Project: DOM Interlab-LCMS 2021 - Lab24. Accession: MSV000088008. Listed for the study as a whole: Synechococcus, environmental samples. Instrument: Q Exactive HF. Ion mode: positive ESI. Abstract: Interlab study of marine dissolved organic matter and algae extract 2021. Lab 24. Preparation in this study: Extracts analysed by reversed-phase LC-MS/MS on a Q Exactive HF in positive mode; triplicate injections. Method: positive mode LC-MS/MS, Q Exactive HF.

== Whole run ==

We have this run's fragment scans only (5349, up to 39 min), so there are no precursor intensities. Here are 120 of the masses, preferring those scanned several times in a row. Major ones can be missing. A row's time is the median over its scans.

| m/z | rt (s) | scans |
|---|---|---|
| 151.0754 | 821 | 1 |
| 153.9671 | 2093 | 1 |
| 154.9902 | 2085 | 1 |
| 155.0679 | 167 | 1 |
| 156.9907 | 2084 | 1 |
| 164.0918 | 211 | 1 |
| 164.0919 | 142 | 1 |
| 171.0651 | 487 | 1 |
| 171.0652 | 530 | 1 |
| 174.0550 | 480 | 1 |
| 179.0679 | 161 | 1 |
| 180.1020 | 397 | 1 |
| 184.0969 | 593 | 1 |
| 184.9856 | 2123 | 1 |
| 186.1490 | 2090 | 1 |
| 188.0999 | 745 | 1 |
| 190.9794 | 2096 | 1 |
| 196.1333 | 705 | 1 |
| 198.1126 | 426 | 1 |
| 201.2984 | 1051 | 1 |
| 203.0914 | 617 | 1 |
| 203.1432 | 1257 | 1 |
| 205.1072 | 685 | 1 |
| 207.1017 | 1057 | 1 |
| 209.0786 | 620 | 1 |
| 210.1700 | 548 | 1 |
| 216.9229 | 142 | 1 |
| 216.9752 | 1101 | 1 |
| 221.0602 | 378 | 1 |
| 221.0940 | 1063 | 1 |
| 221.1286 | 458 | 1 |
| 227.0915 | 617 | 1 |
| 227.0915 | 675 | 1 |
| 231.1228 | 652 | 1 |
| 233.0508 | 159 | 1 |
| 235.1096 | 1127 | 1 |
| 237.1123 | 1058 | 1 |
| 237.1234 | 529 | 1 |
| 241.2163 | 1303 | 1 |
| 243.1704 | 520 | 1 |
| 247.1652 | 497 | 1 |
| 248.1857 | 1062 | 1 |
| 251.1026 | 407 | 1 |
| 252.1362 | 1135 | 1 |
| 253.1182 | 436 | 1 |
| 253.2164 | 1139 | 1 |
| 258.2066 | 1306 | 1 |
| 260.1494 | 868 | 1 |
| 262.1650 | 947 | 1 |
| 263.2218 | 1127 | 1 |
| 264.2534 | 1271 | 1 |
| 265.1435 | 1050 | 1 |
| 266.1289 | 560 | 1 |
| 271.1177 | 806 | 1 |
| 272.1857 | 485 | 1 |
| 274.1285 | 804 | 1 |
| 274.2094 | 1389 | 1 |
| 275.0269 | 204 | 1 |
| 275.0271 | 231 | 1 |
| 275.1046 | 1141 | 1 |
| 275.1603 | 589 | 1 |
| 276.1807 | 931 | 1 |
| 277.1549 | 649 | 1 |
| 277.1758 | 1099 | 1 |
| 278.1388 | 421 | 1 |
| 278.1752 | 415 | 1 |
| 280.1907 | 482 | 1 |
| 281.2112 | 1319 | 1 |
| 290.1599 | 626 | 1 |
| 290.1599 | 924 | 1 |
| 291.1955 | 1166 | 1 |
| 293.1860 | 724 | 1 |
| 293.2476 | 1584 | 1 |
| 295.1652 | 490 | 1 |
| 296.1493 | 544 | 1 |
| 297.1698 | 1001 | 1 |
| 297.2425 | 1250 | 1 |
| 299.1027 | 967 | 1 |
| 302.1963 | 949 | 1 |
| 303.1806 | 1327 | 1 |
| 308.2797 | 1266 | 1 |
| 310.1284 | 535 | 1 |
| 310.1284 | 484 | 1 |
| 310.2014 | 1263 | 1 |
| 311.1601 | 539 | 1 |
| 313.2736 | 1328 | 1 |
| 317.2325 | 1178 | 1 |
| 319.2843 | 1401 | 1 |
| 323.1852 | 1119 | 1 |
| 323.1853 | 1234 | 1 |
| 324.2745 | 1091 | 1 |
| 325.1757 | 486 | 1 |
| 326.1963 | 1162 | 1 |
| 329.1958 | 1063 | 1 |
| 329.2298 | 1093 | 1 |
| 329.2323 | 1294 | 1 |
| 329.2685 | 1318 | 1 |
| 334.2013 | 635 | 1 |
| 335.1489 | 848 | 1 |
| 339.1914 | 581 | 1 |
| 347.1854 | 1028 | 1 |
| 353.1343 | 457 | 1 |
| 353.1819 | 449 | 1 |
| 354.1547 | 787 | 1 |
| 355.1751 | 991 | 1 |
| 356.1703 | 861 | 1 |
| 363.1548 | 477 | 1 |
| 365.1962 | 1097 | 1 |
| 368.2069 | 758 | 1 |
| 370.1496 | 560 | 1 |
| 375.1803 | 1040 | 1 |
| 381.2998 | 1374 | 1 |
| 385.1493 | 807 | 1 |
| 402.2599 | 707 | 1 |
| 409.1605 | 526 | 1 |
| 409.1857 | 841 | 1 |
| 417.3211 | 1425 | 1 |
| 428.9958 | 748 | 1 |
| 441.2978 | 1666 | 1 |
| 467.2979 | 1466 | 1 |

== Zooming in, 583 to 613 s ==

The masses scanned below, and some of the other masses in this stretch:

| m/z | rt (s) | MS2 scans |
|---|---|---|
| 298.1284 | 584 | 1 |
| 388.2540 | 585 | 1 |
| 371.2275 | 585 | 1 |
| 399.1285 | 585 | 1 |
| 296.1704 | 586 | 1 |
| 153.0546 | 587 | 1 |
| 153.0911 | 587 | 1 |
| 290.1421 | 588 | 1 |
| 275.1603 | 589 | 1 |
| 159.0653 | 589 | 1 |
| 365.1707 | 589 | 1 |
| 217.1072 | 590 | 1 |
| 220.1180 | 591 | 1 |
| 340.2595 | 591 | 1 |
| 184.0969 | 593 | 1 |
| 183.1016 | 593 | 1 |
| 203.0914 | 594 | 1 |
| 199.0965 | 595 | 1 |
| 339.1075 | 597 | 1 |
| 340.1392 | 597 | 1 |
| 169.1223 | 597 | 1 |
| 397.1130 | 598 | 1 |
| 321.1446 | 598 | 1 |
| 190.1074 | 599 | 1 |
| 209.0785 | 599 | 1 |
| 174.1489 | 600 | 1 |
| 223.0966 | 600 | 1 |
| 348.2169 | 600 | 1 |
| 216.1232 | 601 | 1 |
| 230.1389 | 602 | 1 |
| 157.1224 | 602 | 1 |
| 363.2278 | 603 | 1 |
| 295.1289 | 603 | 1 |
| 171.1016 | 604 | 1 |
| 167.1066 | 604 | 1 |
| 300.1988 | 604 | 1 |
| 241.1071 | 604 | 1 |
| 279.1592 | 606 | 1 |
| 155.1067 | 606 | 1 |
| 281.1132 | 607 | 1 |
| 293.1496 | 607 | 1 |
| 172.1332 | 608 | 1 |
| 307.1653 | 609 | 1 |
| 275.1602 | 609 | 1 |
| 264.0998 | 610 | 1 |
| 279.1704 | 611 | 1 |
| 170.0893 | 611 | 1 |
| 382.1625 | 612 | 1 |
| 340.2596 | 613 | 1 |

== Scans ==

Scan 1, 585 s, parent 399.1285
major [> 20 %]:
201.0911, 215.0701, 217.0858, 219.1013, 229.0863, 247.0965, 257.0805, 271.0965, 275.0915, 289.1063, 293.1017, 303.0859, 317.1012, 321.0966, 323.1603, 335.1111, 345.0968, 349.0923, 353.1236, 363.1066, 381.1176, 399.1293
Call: C18H23O10+; most likely C18H22O10 as [M+H]+. No structure assigned.
Fragment ions: m/z 399.1293 C18H23O10+ precursor; m/z 381.1176 C18H21O9+ loss of H2O; m/z 353.1236 C17H21O8+ loss of CH2O2; m/z 349.0923 C17H17O8+; m/z 345.0968 C18H17O7+ loss of 3 H2O; m/z 321.0966 C16H17O7+ loss of C2H6O3; m/z 303.0859 C16H15O6+; m/z 293.1017 C15H17O6+; m/z 275.0915 C15H15O5+; m/z 271.0965 C16H15O4+; m/z 257.0805 C15H13O4+; m/z 247.0965 C14H15O4+; m/z 229.0863 C14H13O3+; m/z 219.1013 C13H15O3+; m/z 217.0858 C13H13O3+; m/z 215.0701 C13H11O3+; m/z 201.0911 C13H13O2+

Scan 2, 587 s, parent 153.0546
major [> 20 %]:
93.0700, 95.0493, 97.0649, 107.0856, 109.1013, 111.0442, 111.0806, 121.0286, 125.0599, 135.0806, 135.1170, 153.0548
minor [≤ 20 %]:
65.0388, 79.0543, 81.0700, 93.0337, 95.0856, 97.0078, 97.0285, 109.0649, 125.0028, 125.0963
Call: Ion formula C8H9O3+; adduct and structure open.
Fragment ions: m/z 153.0548 C8H9O3+ precursor; m/z 125.0599 C7H9O2+ loss of CO; m/z 121.0286 C7H5O2+ loss of CH4O; m/z 111.0442 C6H7O2+ loss of C2H2O; m/z 109.0649 C7H9O+ loss of CO2; m/z 97.0649 C6H9O+ loss of C2O2; m/z 97.0285 C5H5O2+ loss of C3H4O; m/z 95.0493 C6H7O+ loss of C2H2O2; m/z 93.0337 C6H5O+ loss of C2H4O2; m/z 81.0700 C6H9+ loss of C2O3; m/z 79.0543 C6H7+ loss of C2H2O3; m/z 65.0388 C5H5+ loss of C3H4O3

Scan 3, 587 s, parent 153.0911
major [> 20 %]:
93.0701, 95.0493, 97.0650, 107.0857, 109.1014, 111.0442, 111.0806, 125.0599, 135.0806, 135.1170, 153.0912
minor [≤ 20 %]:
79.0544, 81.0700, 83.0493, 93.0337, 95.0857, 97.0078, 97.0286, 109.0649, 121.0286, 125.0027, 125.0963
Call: Ion formula C9H13O2+; adduct and structure open.
Fragment ions: m/z 153.0912 C9H13O2+ precursor; m/z 135.0806 C9H11O+ loss of H2O; m/z 125.0963 C8H13O+ loss of CO; m/z 125.0599 C7H9O2+ loss of C2H4; m/z 111.0806 C7H11O+ loss of C2H2O; m/z 111.0442 C6H7O2+ loss of C3H6; m/z 109.1014 C8H13+ loss of CO2; m/z 109.0649 C7H9O+ loss of C2H4O; m/z 107.0857 C8H11+ loss of CH2O2; m/z 97.0650 C6H9O+ loss of C3H4O; m/z 97.0286 C5H5O2+ loss of C4H8; m/z 95.0857 C7H11+ loss of C2H2O2; m/z 95.0493 C6H7O+ loss of C3H6O; m/z 93.0701 C7H9+ loss of C2H4O2; m/z 93.0337 C6H5O+ loss of C3H8O; m/z 83.0493 C5H7O+ loss of C4H6O; m/z 81.0700 C6H9+ loss of C3H4O2; m/z 79.0544 C6H7+ loss of C3H6O2

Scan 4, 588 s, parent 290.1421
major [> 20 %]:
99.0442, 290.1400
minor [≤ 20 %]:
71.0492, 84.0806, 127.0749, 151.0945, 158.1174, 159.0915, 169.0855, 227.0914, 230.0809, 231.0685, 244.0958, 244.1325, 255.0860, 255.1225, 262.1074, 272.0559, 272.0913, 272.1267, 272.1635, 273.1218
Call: Mass differences fit C3H9N to 231.0685. Low-mass fragments fit 99.0442 C5H7O2+. Candidate ion formulas, none certain: C13H24NO4S+ 0.46. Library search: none.

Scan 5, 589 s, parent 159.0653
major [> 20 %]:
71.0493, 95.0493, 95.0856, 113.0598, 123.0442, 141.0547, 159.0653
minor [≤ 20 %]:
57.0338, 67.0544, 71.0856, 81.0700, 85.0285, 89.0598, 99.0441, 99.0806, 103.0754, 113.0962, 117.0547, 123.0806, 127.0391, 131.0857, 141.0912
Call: C7H11O4+; most likely C7H10O4 as [M+H]+. No structure assigned.
Fragment ions: m/z 159.0653 C7H11O4+ precursor; m/z 141.0547 C7H9O3+ loss of H2O; m/z 127.0391 C6H7O3+ loss of CH4O; m/z 123.0442 C7H7O2+ loss of 2 H2O; m/z 117.0547 C5H9O3+ loss of C2H2O; m/z 113.0598 C6H9O2+ loss of CH2O2; m/z 103.0754 C5H11O2+ loss of C2O2; m/z 99.0441 C5H7O2+ loss of C2H4O2; m/z 95.0493 C6H7O+ loss of CH2O2 + H2O; m/z 89.0598 C4H9O2+ loss of C3H2O2; m/z 85.0285 C4H5O2+ loss of C3H6O2; m/z 81.0700 C6H9+ loss of CH2O4; m/z 71.0856 C5H11+ loss of C2O4; m/z 71.0493 C4H7O+ loss of C3H4O3; m/z 67.0544 C5H7+ loss of C2H4O4; m/z 57.0338 C3H5O+

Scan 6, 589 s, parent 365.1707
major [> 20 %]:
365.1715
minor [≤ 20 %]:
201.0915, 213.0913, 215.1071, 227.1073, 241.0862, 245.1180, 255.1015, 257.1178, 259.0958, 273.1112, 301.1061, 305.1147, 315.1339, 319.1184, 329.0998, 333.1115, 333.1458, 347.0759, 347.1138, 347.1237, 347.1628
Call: Best ion formula, uncertain: C18H25N2O6+. This spectrum alone may not be enough to confirm it.
Fragment ions: m/z 365.1715 C18H25N2O6+ precursor; m/z 333.1458 C17H21N2O5+ loss of CH4O; m/z 319.1184 C17H19O6+ loss of CH6N2; m/z 315.1339 C17H19N2O4+; m/z 259.0958 C15H15O4+; m/z 257.1178 C16H17O3+; m/z 255.1015 C16H15O3+; m/z 245.1180 C15H17O3+; m/z 241.0862 C15H13O3+; m/z 227.1073 C15H15O2+; m/z 215.1071 C14H15O2+; m/z 213.0913 C14H13O2+; m/z 201.0915 C13H13O2+

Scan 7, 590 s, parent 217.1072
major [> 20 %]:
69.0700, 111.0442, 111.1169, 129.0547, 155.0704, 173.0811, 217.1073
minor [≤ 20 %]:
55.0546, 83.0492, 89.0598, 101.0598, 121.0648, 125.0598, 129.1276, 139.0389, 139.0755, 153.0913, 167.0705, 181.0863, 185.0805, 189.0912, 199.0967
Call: C10H17O5+; most likely C10H16O5 as [M+H]+. No structure assigned.
Fragment ions: m/z 217.1073 C10H17O5+ precursor; m/z 199.0967 C10H15O4+ loss of H2O; m/z 185.0805 C9H13O4+ loss of CH4O; m/z 181.0863 C10H13O3+ loss of 2 H2O; m/z 173.0811 C8H13O4+ loss of C2H4O; m/z 167.0705 C9H11O3+; m/z 155.0704 C8H11O3+ loss of C2H6O2; m/z 153.0913 C9H13O2+ loss of CH2O2 + H2O; m/z 139.0755 C8H11O2+ loss of C2H6O3; m/z 139.0389 C7H7O3+; m/z 129.1276 C8H17O+ loss of C2O4; m/z 129.0547 C6H9O3+ loss of C4H8O2; m/z 125.0598 C7H9O2+ loss of C3H8O3; m/z 121.0648 C8H9O+; m/z 111.1169 C8H15+; m/z 111.0442 C6H7O2+; m/z 101.0598 C5H9O2+; m/z 89.0598 C4H9O2+; m/z 83.0492 C5H7O+; m/z 69.0700 C5H9+; m/z 55.0546 C4H7+
Candidates, with the chance of each: Lactone G (AA-DEG), O=C1CCCCC(=O)OCCOCCO1 as [M+H]+: 46%; bis(2-hydroxyethyl) hexanedioate, O=C(CCCCC(=O)OCCO)OCCO as [M+H-H2O]+: 8%; none of these: 46%

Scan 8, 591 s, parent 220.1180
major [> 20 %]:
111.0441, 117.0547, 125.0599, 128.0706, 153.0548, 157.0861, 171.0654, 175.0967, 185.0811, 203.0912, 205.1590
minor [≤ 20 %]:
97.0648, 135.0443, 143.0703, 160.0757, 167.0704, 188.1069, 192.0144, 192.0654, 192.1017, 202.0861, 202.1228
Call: Ion formula C9H18NO5+; adduct and structure open.
Fragment ions: m/z 203.0912 C9H15O5+ loss of NH3; m/z 185.0811 C9H13O4+ loss of H2O + NH3; m/z 175.0967 C8H15O4+ loss of CH3NO; m/z 171.0654 C8H11O4+; m/z 167.0704 C9H11O3+ loss of 2 H2O + NH3; m/z 157.0861 C8H13O3+ loss of CH5NO2; m/z 153.0548 C8H9O3+; m/z 143.0703 C7H11O3+ loss of C2H7NO2; m/z 135.0443 C8H7O2+; m/z 125.0599 C7H9O2+; m/z 117.0547 C5H9O3+; m/z 111.0441 C6H7O2+; m/z 97.0648 C6H9O+

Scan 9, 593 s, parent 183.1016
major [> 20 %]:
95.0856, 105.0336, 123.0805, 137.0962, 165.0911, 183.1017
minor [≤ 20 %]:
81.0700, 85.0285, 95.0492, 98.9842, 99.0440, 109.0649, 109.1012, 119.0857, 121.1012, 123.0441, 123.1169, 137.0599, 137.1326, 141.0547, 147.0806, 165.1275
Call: Ion formula C10H15O3+; adduct and structure open.
Fragment ions: m/z 183.1017 C10H15O3+ precursor; m/z 165.0911 C10H13O2+ loss of H2O; m/z 147.0806 C10H11O+ loss of 2 H2O; m/z 141.0547 C7H9O3+ loss of C3H6; m/z 137.0962 C9H13O+ loss of CH2O2; m/z 137.0599 C8H9O2+ loss of C2H6O; m/z 123.0805 C8H11O+ loss of C2H4O2; m/z 123.0441 C7H7O2+ loss of C3H8O; m/z 121.1012 C9H13+ loss of CH2O3; m/z 119.0857 C9H11+ loss of CH2O2 + H2O; m/z 109.1012 C8H13+ loss of C2H2O3; m/z 109.0649 C7H9O+ loss of C3H6O2; m/z 105.0336 C7H5O+; m/z 99.0440 C5H7O2+ loss of C5H8O; m/z 95.0856 C7H11+ loss of C3H4O3; m/z 95.0492 C6H7O+ loss of C4H8O2; m/z 85.0285 C4H5O2+ loss of C6H10O; m/z 81.0700 C6H9+

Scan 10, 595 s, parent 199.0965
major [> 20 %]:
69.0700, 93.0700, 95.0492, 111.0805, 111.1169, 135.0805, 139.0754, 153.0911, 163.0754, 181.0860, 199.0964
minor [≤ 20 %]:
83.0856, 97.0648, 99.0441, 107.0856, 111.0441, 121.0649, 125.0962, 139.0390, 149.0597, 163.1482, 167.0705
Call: C10H15O4+; most likely C10H14O4 as [M+H]+. No structure assigned.
Fragment ions: m/z 199.0964 C10H15O4+ precursor; m/z 181.0860 C10H13O3+ loss of H2O; m/z 167.0705 C9H11O3+ loss of CH4O; m/z 163.0754 C10H11O2+ loss of 2 H2O; m/z 153.0911 C9H13O2+ loss of CH2O2; m/z 149.0597 C9H9O2+; m/z 139.0754 C8H11O2+ loss of C2H4O2; m/z 139.0390 C7H7O3+ loss of C3H8O; m/z 135.0805 C9H11O+ loss of CH2O2 + H2O; m/z 125.0962 C8H13O+ loss of C2H2O3; m/z 121.0649 C8H9O+ loss of C2H6O3; m/z 111.1169 C8H15+ loss of C2O4; m/z 111.0805 C7H11O+ loss of C3H4O3; m/z 111.0441 C6H7O2+ loss of C4H8O2; m/z 107.0856 C8H11+ loss of C2H4O4; m/z 99.0441 C5H7O2+; m/z 97.0648 C6H9O+; m/z 95.0492 C6H7O+; m/z 93.0700 C7H9+; m/z 83.0856 C6H11+; m/z 69.0700 C5H9+

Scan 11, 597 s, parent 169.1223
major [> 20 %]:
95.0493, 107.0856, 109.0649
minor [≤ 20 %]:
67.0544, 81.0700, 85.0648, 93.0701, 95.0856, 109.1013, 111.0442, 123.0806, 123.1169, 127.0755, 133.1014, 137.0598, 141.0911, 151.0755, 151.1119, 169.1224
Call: Ion formula C10H17O2+; adduct and structure open.
Fragment ions: m/z 169.1224 C10H17O2+ precursor; m/z 151.1119 C10H15O+ loss of H2O; m/z 133.1014 C10H13+ loss of 2 H2O; m/z 127.0755 C7H11O2+ loss of C3H6; m/z 123.1169 C9H15+ loss of CH2O2; m/z 123.0806 C8H11O+ loss of C2H6O; m/z 111.0442 C6H7O2+ loss of C4H10; m/z 109.1013 C8H13+ loss of C2H4O2; m/z 109.0649 C7H9O+ loss of C3H8O; m/z 107.0856 C8H11+ loss of C2H6O2; m/z 95.0856 C7H11+ loss of C3H6O2; m/z 95.0493 C6H7O+ loss of C4H10O; m/z 93.0701 C7H9+ loss of C3H8O2; m/z 81.0700 C6H9+ loss of C4H8O2

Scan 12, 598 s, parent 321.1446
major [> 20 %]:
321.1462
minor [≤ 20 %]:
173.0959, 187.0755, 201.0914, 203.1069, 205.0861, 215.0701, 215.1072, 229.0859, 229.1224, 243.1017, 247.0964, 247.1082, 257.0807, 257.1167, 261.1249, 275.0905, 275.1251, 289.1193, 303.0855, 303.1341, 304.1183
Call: Ion formula C16H21N2O5+; adduct and structure open.
Fragment ions: m/z 321.1462 C16H21N2O5+ precursor; m/z 304.1183 C16H18NO5+ loss of NH3; m/z 303.1341 C16H19N2O4+ loss of H2O; m/z 289.1193 C15H17N2O4+ loss of CH4O; m/z 257.0807 C15H13O4+; m/z 247.1082 C13H15N2O3+ loss of C3H6O2; m/z 247.0964 C14H15O4+ loss of C2H6N2O; m/z 243.1017 C15H15O3+ loss of CH6N2O2; m/z 229.1224 C15H17O2+ loss of CH4N2O3; m/z 229.0859 C14H13O3+ loss of C2H8N2O2; m/z 215.1072 C14H15O2+; m/z 215.0701 C13H11O3+; m/z 205.0861 C12H13O3+; m/z 203.1069 C13H15O2+; m/z 201.0914 C13H13O2+; m/z 187.0755 C12H11O2+; m/z 173.0959 C12H13O+

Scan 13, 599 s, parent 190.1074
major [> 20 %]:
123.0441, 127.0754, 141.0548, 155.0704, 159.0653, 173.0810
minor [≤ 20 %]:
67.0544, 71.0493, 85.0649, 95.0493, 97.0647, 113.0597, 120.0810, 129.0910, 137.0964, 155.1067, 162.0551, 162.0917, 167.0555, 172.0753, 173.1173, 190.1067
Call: Ion formula C8H16NO4+; adduct and structure open.
Fragment ions: m/z 190.1067 C8H16NO4+ precursor; m/z 173.0810 C8H13O4+ loss of NH3; m/z 159.0653 C7H11O4+ loss of CH5N; m/z 155.0704 C8H11O3+ loss of H2O + NH3; m/z 141.0548 C7H9O3+; m/z 129.0910 C7H13O2+ loss of CH3NO2; m/z 127.0754 C7H11O2+ loss of CH5NO2; m/z 123.0441 C7H7O2+; m/z 113.0597 C6H9O2+ loss of C2H7NO2; m/z 95.0493 C6H7O+; m/z 85.0649 C5H9O+

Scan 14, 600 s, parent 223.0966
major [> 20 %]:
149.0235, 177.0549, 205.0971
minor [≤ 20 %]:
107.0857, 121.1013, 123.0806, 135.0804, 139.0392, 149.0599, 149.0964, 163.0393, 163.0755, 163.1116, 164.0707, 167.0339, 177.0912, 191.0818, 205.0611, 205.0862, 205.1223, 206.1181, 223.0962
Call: Ion formula C12H15O4+; adduct and structure open.
Fragment ions: m/z 223.0962 C12H15O4+ precursor; m/z 205.0862 C12H13O3+ loss of H2O; m/z 177.0912 C11H13O2+ loss of CH2O2; m/z 177.0549 C10H9O3+ loss of C2H6O; m/z 163.0755 C10H11O2+ loss of C2H4O2; m/z 149.0964 C10H13O+ loss of C2H2O3; m/z 149.0235 C8H5O3+ loss of C4H10O

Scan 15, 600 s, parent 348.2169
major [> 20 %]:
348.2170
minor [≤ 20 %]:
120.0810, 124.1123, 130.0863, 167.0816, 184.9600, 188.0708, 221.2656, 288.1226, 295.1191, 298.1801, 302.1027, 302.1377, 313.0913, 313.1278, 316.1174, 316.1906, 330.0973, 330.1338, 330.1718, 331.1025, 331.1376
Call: Ion formula C20H30NO4+; adduct and structure open.

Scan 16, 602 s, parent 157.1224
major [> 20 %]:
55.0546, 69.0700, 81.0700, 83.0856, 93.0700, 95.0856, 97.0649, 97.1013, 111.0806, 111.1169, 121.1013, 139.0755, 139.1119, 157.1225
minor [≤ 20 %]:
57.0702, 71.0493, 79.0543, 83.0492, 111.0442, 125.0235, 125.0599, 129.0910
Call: C9H17O2+; most likely C9H16O2 as [M+H]+. No structure assigned. Class: Lactones.
Fragment ions: m/z 157.1225 C9H17O2+ precursor; m/z 139.1119 C9H15O+ loss of H2O; m/z 129.0910 C7H13O2+ loss of C2H4; m/z 121.1013 C9H13+ loss of 2 H2O; m/z 111.1169 C8H15+ loss of CH2O2; m/z 111.0806 C7H11O+ loss of C2H6O; m/z 97.1013 C7H13+ loss of C2H4O2; m/z 97.0649 C6H9O+ loss of C3H8O; m/z 95.0856 C7H11+ loss of C2H6O2; m/z 93.0700 C7H9+; m/z 83.0856 C6H11+ loss of C3H6O2; m/z 83.0492 C5H7O+ loss of C4H10O; m/z 81.0700 C6H9+ loss of C3H8O2; m/z 79.0543 C6H7+; m/z 71.0493 C4H7O+ loss of C5H10O; m/z 69.0700 C5H9+ loss of C4H8O2; m/z 57.0702 C4H9+; m/z 55.0546 C4H7+
Candidates for C9H16O2 [M+H]+, with the chance of each: Hept-trans-2-en-1-yl acetate, CCCCC=CCOC(C)=O: 3%; hex-2-en-1-yl propanoate, CCCC=CCOC(=O)CC: 3%; Delta-nonalactone, CCCCC1CCCC(=O)O1: 3%; Allyl hexanoate, C=CCOC(=O)CCCCC: 3%; none of these: 88%

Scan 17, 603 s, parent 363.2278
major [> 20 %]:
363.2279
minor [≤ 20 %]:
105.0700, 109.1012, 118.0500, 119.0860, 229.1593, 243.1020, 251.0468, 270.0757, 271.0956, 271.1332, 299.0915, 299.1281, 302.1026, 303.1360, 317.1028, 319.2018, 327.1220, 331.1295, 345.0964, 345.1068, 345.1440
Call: Probably not a sample metabolite as such: calcium adduct ion, CaC14H35N4O4+.

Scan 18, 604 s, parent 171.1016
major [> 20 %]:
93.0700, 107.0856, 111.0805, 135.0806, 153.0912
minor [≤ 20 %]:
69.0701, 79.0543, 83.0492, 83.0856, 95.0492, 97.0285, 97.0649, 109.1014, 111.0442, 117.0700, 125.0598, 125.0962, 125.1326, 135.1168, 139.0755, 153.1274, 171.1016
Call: C9H15O3+; most likely C9H14O3 as [M+H]+. No structure assigned.
Fragment ions: m/z 171.1016 C9H15O3+ precursor; m/z 153.0912 C9H13O2+ loss of H2O; m/z 139.0755 C8H11O2+ loss of CH4O; m/z 135.0806 C9H11O+ loss of 2 H2O; m/z 125.0962 C8H13O+ loss of CH2O2; m/z 125.0598 C7H9O2+ loss of C2H6O; m/z 111.0805 C7H11O+ loss of C2H4O2; m/z 111.0442 C6H7O2+ loss of C3H8O; m/z 109.1014 C8H13+ loss of CH2O3; m/z 107.0856 C8H11+ loss of CH2O2 + H2O; m/z 97.0649 C6H9O+ loss of C3H6O2; m/z 97.0285 C5H5O2+ loss of C4H10O; m/z 95.0492 C6H7O+ loss of C3H8O2; m/z 93.0700 C7H9+ loss of C2H6O3; m/z 83.0856 C6H11+ loss of C3H4O3; m/z 83.0492 C5H7O+ loss of C4H8O2; m/z 79.0543 C6H7+ loss of C3H8O3; m/z 69.0701 C5H9+
Candidates for C9H14O3 [M+H]+, with the chance of each: 5-(4-oxopentyl)oxolan-2-one, CC(=O)CCCC1CCC(=O)O1: 29%; 6-(3-oxobutyl)oxan-2-one, CC(=O)CCC1CCCC(=O)O1: 8%; none of these: 63%

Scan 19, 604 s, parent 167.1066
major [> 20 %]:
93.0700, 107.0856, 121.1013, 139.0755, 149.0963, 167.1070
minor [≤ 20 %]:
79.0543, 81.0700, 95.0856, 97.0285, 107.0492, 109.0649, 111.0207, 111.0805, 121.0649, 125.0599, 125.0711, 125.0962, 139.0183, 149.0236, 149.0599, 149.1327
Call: Ion formula C10H15O2+; adduct and structure open.
Fragment ions: m/z 167.1070 C10H15O2+ precursor; m/z 149.0963 C10H13O+ loss of H2O; m/z 139.0755 C8H11O2+ loss of C2H4; m/z 125.0962 C8H13O+ loss of C2H2O; m/z 125.0599 C7H9O2+ loss of C3H6; m/z 121.1013 C9H13+ loss of CH2O2; m/z 121.0649 C8H9O+ loss of C2H6O; m/z 111.0805 C7H11O+ loss of C3H4O; m/z 109.0649 C7H9O+ loss of C3H6O; m/z 107.0856 C8H11+ loss of C2H4O2; m/z 107.0492 C7H7O+ loss of C3H8O; m/z 97.0285 C5H5O2+ loss of C5H10; m/z 95.0856 C7H11+ loss of C3H4O2; m/z 93.0700 C7H9+ loss of C3H6O2; m/z 81.0700 C6H9+ loss of C4H6O2; m/z 79.0543 C6H7+ loss of C4H8O2

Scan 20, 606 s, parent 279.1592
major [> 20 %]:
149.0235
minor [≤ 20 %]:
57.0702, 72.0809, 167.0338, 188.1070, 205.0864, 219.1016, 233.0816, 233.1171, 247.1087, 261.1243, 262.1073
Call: C16H23O4+; most likely C16H22O4 as [M+H]+. No structure assigned.
Fragment ions: m/z 205.0864 C12H13O3+ loss of C4H10O; m/z 149.0235 C8H5O3+; m/z 57.0702 C4H9+
Candidates for C16H22O4 [M+H]+, with the chance of each: Dibutyl phthalate, CCCCOC(=O)c1ccccc1C(=O)OCCCC: 32%; Octyl hydrogen phthalate, CCCCCCCCOC(=O)c1ccccc1C(=O)O: 8%; Diisobutyl phthalate, CC(C)COC(=O)c1ccccc1C(=O)OCC(C)C: 7%; Butyl isobutyl phthalate, CCCCOC(=O)c1ccccc1C(=O)OCC(C)C: 5%; none of these: 48%

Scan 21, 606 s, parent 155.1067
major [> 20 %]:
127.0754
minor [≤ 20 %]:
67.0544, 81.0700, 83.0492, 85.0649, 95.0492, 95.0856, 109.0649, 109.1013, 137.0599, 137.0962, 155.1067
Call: Ion formula C9H15O2+; adduct and structure open.
Fragment ions: m/z 155.1067 C9H15O2+ precursor; m/z 137.0962 C9H13O+ loss of H2O; m/z 127.0754 C7H11O2+ loss of C2H4; m/z 109.1013 C8H13+ loss of CH2O2; m/z 109.0649 C7H9O+ loss of C2H6O; m/z 95.0856 C7H11+ loss of C2H4O2; m/z 95.0492 C6H7O+ loss of C3H8O; m/z 85.0649 C5H9O+ loss of C4H6O; m/z 81.0700 C6H9+ loss of C3H6O2; m/z 67.0544 C5H7+ loss of C4H8O2

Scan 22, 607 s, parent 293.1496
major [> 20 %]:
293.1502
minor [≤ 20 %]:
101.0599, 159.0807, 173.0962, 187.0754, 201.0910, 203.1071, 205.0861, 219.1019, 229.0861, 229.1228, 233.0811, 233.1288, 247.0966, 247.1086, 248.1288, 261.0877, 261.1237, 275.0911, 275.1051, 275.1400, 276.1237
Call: Ion formula C15H21N2O4+; adduct and structure open.
Fragment ions: m/z 293.1502 C15H21N2O4+ precursor; m/z 276.1237 C15H18NO4+ loss of NH3; m/z 275.1400 C15H19N2O3+ loss of H2O; m/z 261.1237 C14H17N2O3+ loss of CH4O; m/z 248.1288 C14H18NO3+ loss of CH3NO; m/z 247.1086 C13H15N2O3+ loss of C2H6O; m/z 247.0966 C14H15O4+ loss of CH6N2; m/z 233.1288 C13H17N2O2+ loss of C2H4O2; m/z 233.0811 C13H13O4+ loss of C2H8N2; m/z 229.0861 C14H13O3+; m/z 219.1019 C13H15O3+ loss of C2H6N2O; m/z 205.0861 C12H13O3+ loss of C3H8N2O; m/z 203.1071 C13H15O2+ loss of C2H6N2O2; m/z 201.0910 C13H13O2+ loss of C2H8N2O2; m/z 187.0754 C12H11O2+; m/z 173.0962 C12H13O+; m/z 159.0807 C11H11O+; m/z 101.0599 C5H9O2+

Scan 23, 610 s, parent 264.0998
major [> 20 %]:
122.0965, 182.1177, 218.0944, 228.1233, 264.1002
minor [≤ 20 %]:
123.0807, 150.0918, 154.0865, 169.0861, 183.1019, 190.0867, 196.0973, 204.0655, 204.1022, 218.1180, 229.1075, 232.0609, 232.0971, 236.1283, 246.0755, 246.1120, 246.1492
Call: Mass differences fit HCl to 228.1233, CH2O2 to 218.0944. Low-mass fragments fit 169.0861 C9H13O3+, 154.0865 C8H12NO2+, 150.0918 C9H12NO+, 123.0807 C8H11O+, 122.0965 C8H12N+. Candidate ion formulas, none certain: C11H19ClNO4+ 0.33. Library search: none.

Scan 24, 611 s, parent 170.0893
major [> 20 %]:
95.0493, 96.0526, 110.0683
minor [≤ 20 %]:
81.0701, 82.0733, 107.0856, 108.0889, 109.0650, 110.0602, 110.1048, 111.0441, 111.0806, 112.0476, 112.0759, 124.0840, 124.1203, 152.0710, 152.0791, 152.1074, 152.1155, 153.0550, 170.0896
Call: Ion formula C9H13O3+; adduct and structure open. The selected precursor is its M+1 isotope peak.

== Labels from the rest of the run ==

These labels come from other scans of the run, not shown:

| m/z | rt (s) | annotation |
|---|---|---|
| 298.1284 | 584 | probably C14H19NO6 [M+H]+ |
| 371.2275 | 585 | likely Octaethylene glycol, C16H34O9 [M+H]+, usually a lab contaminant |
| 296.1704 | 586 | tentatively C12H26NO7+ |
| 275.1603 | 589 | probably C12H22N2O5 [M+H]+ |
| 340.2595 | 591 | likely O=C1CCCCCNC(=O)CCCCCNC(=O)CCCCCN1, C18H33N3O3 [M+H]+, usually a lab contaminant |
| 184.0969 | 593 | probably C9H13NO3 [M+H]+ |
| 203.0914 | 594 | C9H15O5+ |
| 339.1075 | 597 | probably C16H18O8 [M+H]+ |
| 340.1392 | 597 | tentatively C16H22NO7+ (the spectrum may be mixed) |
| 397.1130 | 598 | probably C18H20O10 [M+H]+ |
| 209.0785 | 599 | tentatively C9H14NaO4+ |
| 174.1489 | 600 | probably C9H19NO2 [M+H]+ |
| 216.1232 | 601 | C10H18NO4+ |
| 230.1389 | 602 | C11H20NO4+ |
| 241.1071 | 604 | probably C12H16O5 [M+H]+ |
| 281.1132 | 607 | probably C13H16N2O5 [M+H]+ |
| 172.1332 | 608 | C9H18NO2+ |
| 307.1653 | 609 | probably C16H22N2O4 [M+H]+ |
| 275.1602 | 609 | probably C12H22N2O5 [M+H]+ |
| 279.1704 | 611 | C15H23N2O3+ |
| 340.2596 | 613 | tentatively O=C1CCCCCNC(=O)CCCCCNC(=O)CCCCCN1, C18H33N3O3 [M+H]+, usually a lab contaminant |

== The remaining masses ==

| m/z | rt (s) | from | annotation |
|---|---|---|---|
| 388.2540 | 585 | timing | probably [M+NH4]+ of the molecule that gives 371.2275 (likely Octaethylene glycol), usually a lab contaminant |
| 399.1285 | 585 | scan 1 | probably C18H22O10 [M+H]+ |
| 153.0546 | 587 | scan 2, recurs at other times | C8H9O3+ (perhaps background, or a peak's tail) |
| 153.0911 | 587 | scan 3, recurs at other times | C9H13O2+ (perhaps background, or a peak's tail) |
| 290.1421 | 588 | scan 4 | unlabelled |
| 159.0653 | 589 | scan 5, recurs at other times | probably C7H10O4 [M+H]+ (perhaps background, or a peak's tail) |
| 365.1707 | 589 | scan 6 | tentatively C18H25N2O6+ |
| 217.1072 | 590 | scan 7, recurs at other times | probably C10H16O5 [M+H]+ (perhaps background, or a peak's tail) |
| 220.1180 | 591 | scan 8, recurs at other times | C9H18NO5+ (perhaps background, or a peak's tail) |
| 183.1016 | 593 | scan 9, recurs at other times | C10H15O3+ (perhaps background, or a peak's tail) |
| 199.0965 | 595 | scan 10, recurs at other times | probably C10H14O4 [M+H]+ (perhaps background, or a peak's tail) |
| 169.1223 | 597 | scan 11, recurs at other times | C10H17O2+ (perhaps background, or a peak's tail) |
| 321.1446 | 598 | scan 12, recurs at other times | C16H21N2O5+ (perhaps background, or a peak's tail) |
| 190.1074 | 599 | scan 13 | C8H16NO4+ |
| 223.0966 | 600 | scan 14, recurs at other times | C12H15O4+ (perhaps background, or a peak's tail) |
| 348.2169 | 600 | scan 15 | probably C20H30NO4+ |
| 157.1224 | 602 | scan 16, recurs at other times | probably C9H16O2 [M+H]+ (perhaps background, or a peak's tail) |
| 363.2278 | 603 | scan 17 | probably a calcium adduct ion |
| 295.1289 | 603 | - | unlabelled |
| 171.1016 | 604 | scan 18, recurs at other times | probably C9H14O3 [M+H]+ (perhaps background, or a peak's tail) |
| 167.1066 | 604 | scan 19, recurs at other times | C10H15O2+ (perhaps background, or a peak's tail) |
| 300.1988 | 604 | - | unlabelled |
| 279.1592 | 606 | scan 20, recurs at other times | probably C16H22O4 [M+H]+ (perhaps background, or a peak's tail) |
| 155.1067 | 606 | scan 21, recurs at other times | C9H15O2+ (perhaps background, or a peak's tail) |
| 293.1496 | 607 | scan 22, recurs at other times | C15H21N2O4+ (perhaps background, or a peak's tail) |
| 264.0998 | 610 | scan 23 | unlabelled |
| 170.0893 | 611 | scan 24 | perhaps an isotope peak of C9H13O3+ |
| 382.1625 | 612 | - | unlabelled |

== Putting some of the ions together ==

- At 585 s, 2 masses probably come from one molecule, likely Octaethylene glycol (C16H34O9), usually a lab contaminant: 371.2275 [M+H]+ and 388.2540 [M+NH4]+.